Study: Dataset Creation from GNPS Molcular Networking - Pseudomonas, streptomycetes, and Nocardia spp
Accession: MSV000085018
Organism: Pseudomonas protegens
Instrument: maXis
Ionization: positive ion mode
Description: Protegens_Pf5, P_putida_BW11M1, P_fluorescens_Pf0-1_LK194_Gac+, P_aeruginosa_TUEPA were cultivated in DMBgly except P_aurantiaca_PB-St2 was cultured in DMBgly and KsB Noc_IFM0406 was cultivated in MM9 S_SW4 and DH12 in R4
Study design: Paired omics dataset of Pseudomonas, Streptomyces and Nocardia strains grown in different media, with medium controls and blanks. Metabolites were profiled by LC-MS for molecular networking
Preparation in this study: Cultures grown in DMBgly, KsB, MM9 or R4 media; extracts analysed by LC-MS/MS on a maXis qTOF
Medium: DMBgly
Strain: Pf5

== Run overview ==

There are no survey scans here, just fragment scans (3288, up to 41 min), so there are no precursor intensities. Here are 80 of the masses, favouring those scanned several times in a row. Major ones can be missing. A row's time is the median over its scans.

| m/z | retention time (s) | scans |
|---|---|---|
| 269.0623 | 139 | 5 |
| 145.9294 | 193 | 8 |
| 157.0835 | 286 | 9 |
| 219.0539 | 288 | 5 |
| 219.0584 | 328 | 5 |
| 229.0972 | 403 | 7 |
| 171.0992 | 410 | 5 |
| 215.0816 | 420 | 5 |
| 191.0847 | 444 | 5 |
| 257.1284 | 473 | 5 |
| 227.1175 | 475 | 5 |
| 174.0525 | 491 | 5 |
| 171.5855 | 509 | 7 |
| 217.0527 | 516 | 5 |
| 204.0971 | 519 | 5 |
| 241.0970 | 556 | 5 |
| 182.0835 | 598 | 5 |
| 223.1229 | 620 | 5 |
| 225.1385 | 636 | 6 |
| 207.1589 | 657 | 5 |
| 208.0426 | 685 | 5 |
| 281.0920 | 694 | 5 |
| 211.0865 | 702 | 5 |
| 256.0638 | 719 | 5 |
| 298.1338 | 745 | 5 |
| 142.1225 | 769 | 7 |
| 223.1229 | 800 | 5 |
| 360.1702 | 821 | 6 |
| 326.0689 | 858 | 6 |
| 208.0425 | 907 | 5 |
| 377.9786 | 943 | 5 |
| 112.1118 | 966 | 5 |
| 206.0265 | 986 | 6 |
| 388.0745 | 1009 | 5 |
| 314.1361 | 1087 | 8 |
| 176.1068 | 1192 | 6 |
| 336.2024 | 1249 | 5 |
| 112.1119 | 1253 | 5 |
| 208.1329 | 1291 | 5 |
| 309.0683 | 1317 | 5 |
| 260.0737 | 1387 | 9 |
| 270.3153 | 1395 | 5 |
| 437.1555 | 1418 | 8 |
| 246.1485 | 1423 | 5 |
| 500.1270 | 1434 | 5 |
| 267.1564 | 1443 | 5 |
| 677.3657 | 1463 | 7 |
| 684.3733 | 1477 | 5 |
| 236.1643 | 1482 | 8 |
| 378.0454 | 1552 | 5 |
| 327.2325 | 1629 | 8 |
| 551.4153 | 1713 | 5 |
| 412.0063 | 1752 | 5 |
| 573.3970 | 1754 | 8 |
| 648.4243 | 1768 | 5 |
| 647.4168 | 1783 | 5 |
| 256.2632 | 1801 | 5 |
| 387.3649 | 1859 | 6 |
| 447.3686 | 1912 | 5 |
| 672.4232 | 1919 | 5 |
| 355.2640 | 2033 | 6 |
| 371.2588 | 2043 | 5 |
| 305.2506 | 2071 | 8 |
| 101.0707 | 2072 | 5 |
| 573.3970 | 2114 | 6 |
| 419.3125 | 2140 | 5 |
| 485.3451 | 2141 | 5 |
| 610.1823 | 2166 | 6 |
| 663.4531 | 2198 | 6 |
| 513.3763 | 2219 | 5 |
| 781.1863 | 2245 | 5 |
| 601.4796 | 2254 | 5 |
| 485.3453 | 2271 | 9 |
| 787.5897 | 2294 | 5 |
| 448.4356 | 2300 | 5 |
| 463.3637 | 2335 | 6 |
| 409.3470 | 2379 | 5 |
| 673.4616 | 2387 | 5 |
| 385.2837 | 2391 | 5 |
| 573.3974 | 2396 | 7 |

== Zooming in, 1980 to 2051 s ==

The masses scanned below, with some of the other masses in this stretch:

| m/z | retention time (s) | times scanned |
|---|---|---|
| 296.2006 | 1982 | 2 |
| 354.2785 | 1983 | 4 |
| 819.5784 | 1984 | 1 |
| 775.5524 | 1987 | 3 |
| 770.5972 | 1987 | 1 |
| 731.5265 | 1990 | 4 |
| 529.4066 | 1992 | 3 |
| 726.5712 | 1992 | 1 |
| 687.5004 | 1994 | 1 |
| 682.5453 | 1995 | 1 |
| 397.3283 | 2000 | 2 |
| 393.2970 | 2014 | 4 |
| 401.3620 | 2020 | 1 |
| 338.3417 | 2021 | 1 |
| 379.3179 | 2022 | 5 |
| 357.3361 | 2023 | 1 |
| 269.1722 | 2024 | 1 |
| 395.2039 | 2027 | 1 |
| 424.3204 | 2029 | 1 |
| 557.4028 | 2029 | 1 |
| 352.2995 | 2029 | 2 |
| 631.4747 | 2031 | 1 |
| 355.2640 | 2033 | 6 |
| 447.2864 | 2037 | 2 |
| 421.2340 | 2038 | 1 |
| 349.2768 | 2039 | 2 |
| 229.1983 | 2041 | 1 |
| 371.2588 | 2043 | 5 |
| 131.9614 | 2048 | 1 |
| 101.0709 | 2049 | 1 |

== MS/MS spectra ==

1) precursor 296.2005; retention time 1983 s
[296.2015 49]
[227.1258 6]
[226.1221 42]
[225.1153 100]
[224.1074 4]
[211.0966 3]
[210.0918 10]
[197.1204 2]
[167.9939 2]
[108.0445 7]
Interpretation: The ion is C20H26NO+. Estimated probability 0.99.
Annotated peaks: 108.0445 = C6H6NO+ (C14H20 lost) | 210.0918 = C14H12NO+ (C6H14 lost) | 224.1074 = C15H14NO+ (C5H12 lost) | 225.1153 = C15H15NO+• | 226.1221 = C15H16NO+ (C5H10 lost) | 296.2015 = C20H26NO+ (precursor)

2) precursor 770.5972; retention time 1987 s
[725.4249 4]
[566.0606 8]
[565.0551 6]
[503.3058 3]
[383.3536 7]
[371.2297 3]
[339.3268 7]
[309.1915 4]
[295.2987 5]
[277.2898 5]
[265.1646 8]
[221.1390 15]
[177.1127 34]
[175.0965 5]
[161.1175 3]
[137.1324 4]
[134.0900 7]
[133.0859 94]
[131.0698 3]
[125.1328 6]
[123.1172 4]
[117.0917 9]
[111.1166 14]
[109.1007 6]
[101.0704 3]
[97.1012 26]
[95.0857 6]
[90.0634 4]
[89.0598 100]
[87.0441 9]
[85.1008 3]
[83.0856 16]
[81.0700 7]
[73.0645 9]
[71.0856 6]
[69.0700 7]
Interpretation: C40H84NO12+; most likely C40H80O12 as [M+NH4]+. No structure assigned. Estimated probability 0.96.
Annotated peaks: 69.0700 = C5H9+ | 71.0856 = C5H11+ | 73.0645 = C4H9O+ | 81.0700 = C6H9+ | 83.0856 = C6H11+ | 87.0441 = C4H7O2+ | 89.0598 = C4H9O2+ | 95.0857 = C7H11+ | 97.1012 = C7H13+ | 109.1007 = C8H13+ | 111.1166 = C8H15+ | 117.0917 = C6H13O2+ | 125.1328 = C9H17+ | 133.0859 = C6H13O3+ | 175.0965 = C8H15O4+ | 177.1127 = C8H17O4+ | 221.1390 = C10H21O5+ | 265.1646 = C12H25O6+ | 277.2898 = C20H37+ | 339.3268 = C22H43O2+ | 383.3536 = C24H47O3+
Chance of each structure for C40H80O12 [M+NH4]+: CCCCCCCCC=CCCCCCCCCOCCOCCOCCOCCOCCOCCOCCOCCOCCOCCOCCO (in silico) (20%) | other (80%)

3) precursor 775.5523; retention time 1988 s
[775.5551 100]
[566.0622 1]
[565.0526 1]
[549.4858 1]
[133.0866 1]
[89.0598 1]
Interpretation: Appears at about the same time as scan 2, and the two masses fit one molecule, C40H80O12, as [M+NH4]+ there and [M+Na]+ here. That would make the ion C40H80NaO12+.
Annotated peaks: 89.0598 = C4H9O2+ | 133.0866 = C6H13O3+ | 549.4858 = C33H66NaO4+ | 775.5551 = C40H80NaO12+ (precursor)

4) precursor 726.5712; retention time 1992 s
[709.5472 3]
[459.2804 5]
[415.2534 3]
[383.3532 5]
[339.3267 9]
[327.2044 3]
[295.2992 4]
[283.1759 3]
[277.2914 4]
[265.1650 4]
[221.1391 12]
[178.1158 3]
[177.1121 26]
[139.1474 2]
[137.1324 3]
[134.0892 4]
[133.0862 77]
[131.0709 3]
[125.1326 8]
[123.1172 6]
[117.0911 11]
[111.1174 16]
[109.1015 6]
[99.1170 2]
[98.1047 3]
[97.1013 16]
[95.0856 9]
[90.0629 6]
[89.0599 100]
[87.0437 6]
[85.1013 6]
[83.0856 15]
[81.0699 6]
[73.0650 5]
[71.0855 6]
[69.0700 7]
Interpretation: Tentatively CCCCCCCCC=CCCCCCCCCOCCOCCOCCOCCOCCOCCOCCOCCOCCOCCO or a related isomer (C38H76O11, [M+NH4]+). Estimated probability 0.52.
Annotated peaks: 69.0700 = C5H9+ | 71.0855 = C5H11+ | 73.0650 = C4H9O+ | 81.0699 = C6H9+ | 83.0856 = C6H11+ | 85.1013 = C6H13+ | 87.0437 = C4H7O2+ | 95.0856 = C7H11+ | 97.1013 = C7H13+ | 109.1015 = C8H13+ | 111.1174 = C8H15+ | 117.0911 = C6H13O2+ | 123.1172 = C9H15+ | 125.1326 = C9H17+ | 339.3267 = C22H43O2+ | 383.3532 = C24H47O3+ | 459.2804 = C20H43O11+
Chance of each structure for C38H76O11 [M+NH4]+: CCCCCCCCC=CCCCCCCCCOCCOCCOCCOCCOCCOCCOCCOCCOCCOCCO (39%) | other (61%)

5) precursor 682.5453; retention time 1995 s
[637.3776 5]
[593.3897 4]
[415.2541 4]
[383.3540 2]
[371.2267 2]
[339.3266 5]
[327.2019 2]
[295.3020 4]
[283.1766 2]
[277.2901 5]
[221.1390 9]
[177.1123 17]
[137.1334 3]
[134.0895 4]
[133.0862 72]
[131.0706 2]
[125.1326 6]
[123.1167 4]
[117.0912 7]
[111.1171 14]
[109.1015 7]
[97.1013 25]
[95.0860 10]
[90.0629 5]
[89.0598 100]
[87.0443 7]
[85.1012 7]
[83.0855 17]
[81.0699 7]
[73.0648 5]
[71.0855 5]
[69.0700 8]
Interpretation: Tentatively CCCCCCCCC=CCCCCCCCCOCCOCCOCCOCCOCCOCCOCCOCCOCCO or a related isomer (C36H72O10, [M+NH4]+). Estimated probability 0.58.
Annotated peaks: 69.0700 = C5H9+ | 71.0855 = C5H11+ | 73.0648 = C4H9O+ | 81.0699 = C6H9+ | 83.0855 = C6H11+ | 85.1012 = C6H13+ | 87.0443 = C4H7O2+ | 95.0860 = C7H11+ | 97.1013 = C7H13+ | 109.1015 = C8H13+ | 111.1171 = C8H15+ | 117.0912 = C6H13O2+ | 123.1167 = C9H15+ | 125.1326 = C9H17+ | 277.2901 = C20H37+ | 339.3266 = C22H43O2+ | 415.2541 = C18H39O10+

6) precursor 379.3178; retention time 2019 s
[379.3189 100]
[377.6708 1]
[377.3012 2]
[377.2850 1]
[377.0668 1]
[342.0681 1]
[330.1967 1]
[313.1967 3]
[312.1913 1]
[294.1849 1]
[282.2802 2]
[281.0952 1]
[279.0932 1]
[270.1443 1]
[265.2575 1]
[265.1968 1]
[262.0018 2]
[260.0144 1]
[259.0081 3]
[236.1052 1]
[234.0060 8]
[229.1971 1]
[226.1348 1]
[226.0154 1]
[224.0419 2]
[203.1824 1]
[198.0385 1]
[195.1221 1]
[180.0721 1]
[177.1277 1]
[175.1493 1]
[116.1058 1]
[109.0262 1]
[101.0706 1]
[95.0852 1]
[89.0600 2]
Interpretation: By mass alone: 101.0706 C4H9N2O+, 95.0852 C7H11+, 89.0600 C4H9O2+.

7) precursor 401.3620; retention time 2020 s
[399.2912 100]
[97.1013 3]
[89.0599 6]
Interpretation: The ion is C24H49O4+. Much of the strong signal is not assigned to this ion.

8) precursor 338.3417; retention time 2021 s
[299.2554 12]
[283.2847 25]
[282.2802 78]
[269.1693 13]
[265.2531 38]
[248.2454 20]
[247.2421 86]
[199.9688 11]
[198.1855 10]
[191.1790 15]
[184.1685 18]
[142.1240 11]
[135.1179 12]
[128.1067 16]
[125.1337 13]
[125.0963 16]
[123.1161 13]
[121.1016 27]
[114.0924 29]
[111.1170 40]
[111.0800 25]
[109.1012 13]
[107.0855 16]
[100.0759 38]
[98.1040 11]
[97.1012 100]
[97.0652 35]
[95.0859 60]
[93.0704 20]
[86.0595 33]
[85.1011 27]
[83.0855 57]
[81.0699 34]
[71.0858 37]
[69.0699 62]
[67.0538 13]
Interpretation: C22H44NO+; most likely C22H43NO as [M+H]+. No structure assigned. Estimated probability 0.88.
Annotated peaks: 67.0538 = C5H7+ | 69.0699 = C5H9+ | 71.0858 = C5H11+ | 81.0699 = C6H9+ | 83.0855 = C6H11+ | 85.1011 = C6H13+ | 86.0595 = C4H8NO+ | 93.0704 = C7H9+ | 95.0859 = C7H11+ | 97.0652 = C6H9O+ | 97.1012 = C7H13+ | 100.0759 = C5H10NO+ | 107.0855 = C8H11+ | 109.1012 = C8H13+ | 111.0800 = C7H11O+ | 111.1170 = C8H15+ | 114.0924 = C6H12NO+ | 121.1016 = C9H13+ | 123.1161 = C9H15+ | 125.0963 = C8H13O+ | 128.1067 = C7H14NO+ | 135.1179 = C10H15+ | 198.1855 = C12H24NO+ (C10H20 lost) | 265.2531 = C18H33O+ (C4H11N lost) | 282.2802 = C18H36NO+ (C4H8 lost)
Chance of each structure for C22H43NO [M+H]+: N-tert-butyloctadec-9-enamide, CCCCCCCCC=CCCCCCCCC(=O)NC(C)(C)C (12%) | other (88%)

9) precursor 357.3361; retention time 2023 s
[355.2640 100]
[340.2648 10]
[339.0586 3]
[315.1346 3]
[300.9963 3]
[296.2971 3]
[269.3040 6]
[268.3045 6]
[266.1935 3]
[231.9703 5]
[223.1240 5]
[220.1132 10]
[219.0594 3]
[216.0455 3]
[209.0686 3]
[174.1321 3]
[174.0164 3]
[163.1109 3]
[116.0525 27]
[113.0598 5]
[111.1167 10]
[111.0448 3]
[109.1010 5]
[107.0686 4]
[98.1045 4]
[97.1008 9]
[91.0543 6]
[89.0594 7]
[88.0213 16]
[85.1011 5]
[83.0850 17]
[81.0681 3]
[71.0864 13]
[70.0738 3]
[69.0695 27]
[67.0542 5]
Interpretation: Tentative composition C22H45O3+.

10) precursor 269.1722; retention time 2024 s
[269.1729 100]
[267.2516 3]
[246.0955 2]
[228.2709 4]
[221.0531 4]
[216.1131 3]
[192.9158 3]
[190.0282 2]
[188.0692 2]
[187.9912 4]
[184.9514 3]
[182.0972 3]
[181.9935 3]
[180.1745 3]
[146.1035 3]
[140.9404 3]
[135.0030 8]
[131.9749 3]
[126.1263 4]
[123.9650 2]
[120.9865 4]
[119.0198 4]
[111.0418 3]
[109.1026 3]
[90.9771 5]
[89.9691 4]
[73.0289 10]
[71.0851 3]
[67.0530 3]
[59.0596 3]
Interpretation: By mass alone: 73.0289 C3H5O2+, 71.0851 C5H11+.

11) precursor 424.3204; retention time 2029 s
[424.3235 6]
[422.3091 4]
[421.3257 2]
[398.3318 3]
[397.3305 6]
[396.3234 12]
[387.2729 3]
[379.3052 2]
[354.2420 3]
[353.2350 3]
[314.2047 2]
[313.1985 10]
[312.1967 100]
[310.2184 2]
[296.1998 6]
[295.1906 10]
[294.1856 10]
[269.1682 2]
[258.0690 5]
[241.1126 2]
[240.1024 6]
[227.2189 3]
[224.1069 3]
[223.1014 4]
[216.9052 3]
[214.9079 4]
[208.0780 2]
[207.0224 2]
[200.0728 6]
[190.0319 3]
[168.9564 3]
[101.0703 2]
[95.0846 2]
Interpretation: Ranked ion formulas (unconfirmed): C28H42NO2+, score 0.46.

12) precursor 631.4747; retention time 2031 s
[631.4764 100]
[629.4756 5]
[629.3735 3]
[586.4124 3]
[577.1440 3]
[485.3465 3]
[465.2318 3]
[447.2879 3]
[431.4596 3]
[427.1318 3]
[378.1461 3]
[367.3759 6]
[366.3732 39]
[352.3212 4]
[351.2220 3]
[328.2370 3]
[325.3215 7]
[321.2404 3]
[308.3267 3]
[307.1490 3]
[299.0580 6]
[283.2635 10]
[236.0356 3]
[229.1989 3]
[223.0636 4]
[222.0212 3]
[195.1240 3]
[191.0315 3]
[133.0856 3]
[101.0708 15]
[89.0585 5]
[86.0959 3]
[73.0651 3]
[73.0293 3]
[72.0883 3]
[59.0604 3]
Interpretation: By mass alone: 101.0708 C4H9N2O+, 73.0651 C4H9O+, 59.0604 C2H7N2+.

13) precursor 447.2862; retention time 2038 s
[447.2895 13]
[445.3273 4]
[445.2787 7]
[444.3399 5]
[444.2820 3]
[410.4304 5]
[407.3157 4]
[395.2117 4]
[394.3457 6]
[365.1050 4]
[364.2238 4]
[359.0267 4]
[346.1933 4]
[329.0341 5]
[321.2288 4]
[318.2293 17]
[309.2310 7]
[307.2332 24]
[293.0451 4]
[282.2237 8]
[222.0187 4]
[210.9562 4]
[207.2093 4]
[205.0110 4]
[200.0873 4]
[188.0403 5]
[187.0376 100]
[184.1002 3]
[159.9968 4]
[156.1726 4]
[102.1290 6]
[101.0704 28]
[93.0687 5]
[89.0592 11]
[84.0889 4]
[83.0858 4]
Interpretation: By mass alone: 101.0704 C4H9N2O+, 89.0592 C4H9O2+.

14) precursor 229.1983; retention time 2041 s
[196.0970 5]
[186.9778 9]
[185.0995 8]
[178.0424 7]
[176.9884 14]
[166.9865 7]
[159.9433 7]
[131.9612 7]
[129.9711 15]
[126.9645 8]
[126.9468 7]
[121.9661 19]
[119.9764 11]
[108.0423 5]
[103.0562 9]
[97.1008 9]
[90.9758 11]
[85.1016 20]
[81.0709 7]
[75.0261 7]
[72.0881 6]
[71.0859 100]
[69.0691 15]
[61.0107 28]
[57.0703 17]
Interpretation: Tentative composition C14H29S+. Estimated probability 0.57.
Annotated peaks: 57.0703 = C4H9+ (C10H20S lost) | 61.0107 = C2H5S+ (C12H24 lost) | 69.0691 = C5H9+ (C9H20S lost) | 71.0859 = C5H11+ (C9H18S lost) | 75.0261 = C3H7S+ (C11H22 lost) | 81.0709 = C6H9+ | 85.1016 = C6H13+ (C8H16S lost) | 97.1008 = C7H13+ (C7H16S lost)

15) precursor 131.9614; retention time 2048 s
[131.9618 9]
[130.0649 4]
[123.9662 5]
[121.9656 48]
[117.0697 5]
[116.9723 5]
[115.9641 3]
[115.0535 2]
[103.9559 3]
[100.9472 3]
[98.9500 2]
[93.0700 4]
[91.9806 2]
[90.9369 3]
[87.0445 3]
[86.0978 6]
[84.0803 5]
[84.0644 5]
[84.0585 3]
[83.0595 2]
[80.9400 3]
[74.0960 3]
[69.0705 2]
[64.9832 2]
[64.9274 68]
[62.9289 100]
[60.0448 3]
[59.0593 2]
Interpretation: Likely inorganic or metal-containing ion. Estimated probability 0.80.

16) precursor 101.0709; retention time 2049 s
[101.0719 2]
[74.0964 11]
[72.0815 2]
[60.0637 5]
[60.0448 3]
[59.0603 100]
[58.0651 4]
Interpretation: C4H9N2O+; most likely C4H8N2O as [M+H]+. No structure assigned. Estimated probability 0.89.
Annotated peaks: 58.0651 = C3H8N+ (HNCO lost) | 59.0603 = C2H7N2+ (C2H2O lost) | 101.0719 = C4H9N2O+ (precursor)
Chance of each structure for C4H8N2O [M+H]+: CC(=O)N(C)C=N (in silico) (20%) | other (80%)

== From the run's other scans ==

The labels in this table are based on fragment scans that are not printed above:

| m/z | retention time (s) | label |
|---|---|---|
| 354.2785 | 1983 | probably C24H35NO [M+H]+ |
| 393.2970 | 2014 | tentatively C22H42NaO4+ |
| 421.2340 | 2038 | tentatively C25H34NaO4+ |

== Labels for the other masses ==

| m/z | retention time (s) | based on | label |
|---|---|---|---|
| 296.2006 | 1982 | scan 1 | C20H26NO+ |
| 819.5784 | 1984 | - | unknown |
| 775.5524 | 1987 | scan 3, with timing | probably [M+Na]+ of the molecule that gives 770.5972 (C40H80O12) |
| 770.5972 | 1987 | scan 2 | probably C40H80O12 [M+NH4]+ |
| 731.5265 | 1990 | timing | probably [M+Na]+ of the molecule that gives 726.5712 (C38H76O11), usually a lab contaminant |
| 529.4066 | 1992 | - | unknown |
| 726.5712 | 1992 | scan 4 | tentatively CCCCCCCCC=CCCCCCCCCOCCOCCOCCOCCOCCOCCOCCOCCOCCOCCO or an isomer, C38H76O11 [M+NH4]+, usually a lab contaminant |
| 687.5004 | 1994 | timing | probably [M+Na]+ of the molecule that gives 682.5453 (C36H72O10), usually a lab contaminant |
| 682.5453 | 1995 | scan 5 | tentatively CCCCCCCCC=CCCCCCCCCOCCOCCOCCOCCOCCOCCOCCOCCOCCO or an isomer, C36H72O10 [M+NH4]+, usually a lab contaminant |
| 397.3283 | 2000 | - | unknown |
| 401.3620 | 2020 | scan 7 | probably C24H49O4+ (the spectrum may be mixed) |
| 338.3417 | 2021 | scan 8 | probably C22H43NO [M+H]+ |
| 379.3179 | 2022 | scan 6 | unknown |
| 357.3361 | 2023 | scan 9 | tentatively C22H45O3+ |
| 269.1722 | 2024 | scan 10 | unknown |
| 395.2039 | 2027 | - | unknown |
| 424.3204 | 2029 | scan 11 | unknown |
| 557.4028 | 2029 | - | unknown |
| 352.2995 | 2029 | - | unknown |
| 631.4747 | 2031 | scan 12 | unknown |
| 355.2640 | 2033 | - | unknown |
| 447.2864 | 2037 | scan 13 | unknown |
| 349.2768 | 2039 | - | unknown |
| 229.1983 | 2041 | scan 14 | tentatively C14H29S+ |
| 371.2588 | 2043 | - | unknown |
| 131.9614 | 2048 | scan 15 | probably an inorganic or metal-containing ion |
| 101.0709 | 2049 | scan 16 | probably C4H8N2O [M+H]+ |

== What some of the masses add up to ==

- At 1987 s, 2 masses probably come from one molecule, C40H80O12: 770.5972 [M+NH4]+ and 775.5524 [M+Na]+.
- At 1992 s, 2 masses probably come from one molecule, tentatively CCCCCCCCC=CCCCCCCCCOCCOCCOCCOCCOCCOCCOCCOCCOCCOCCO or an isomer (C38H76O11), usually a lab contaminant: 726.5712 [M+NH4]+ and 731.5265 [M+Na]+.
- At 1995 s, 2 masses probably come from one molecule, tentatively CCCCCCCCC=CCCCCCCCCOCCOCCOCCOCCOCCOCCOCCOCCOCCO or an isomer (C36H72O10), usually a lab contaminant: 682.5453 [M+NH4]+ and 687.5004 [M+Na]+.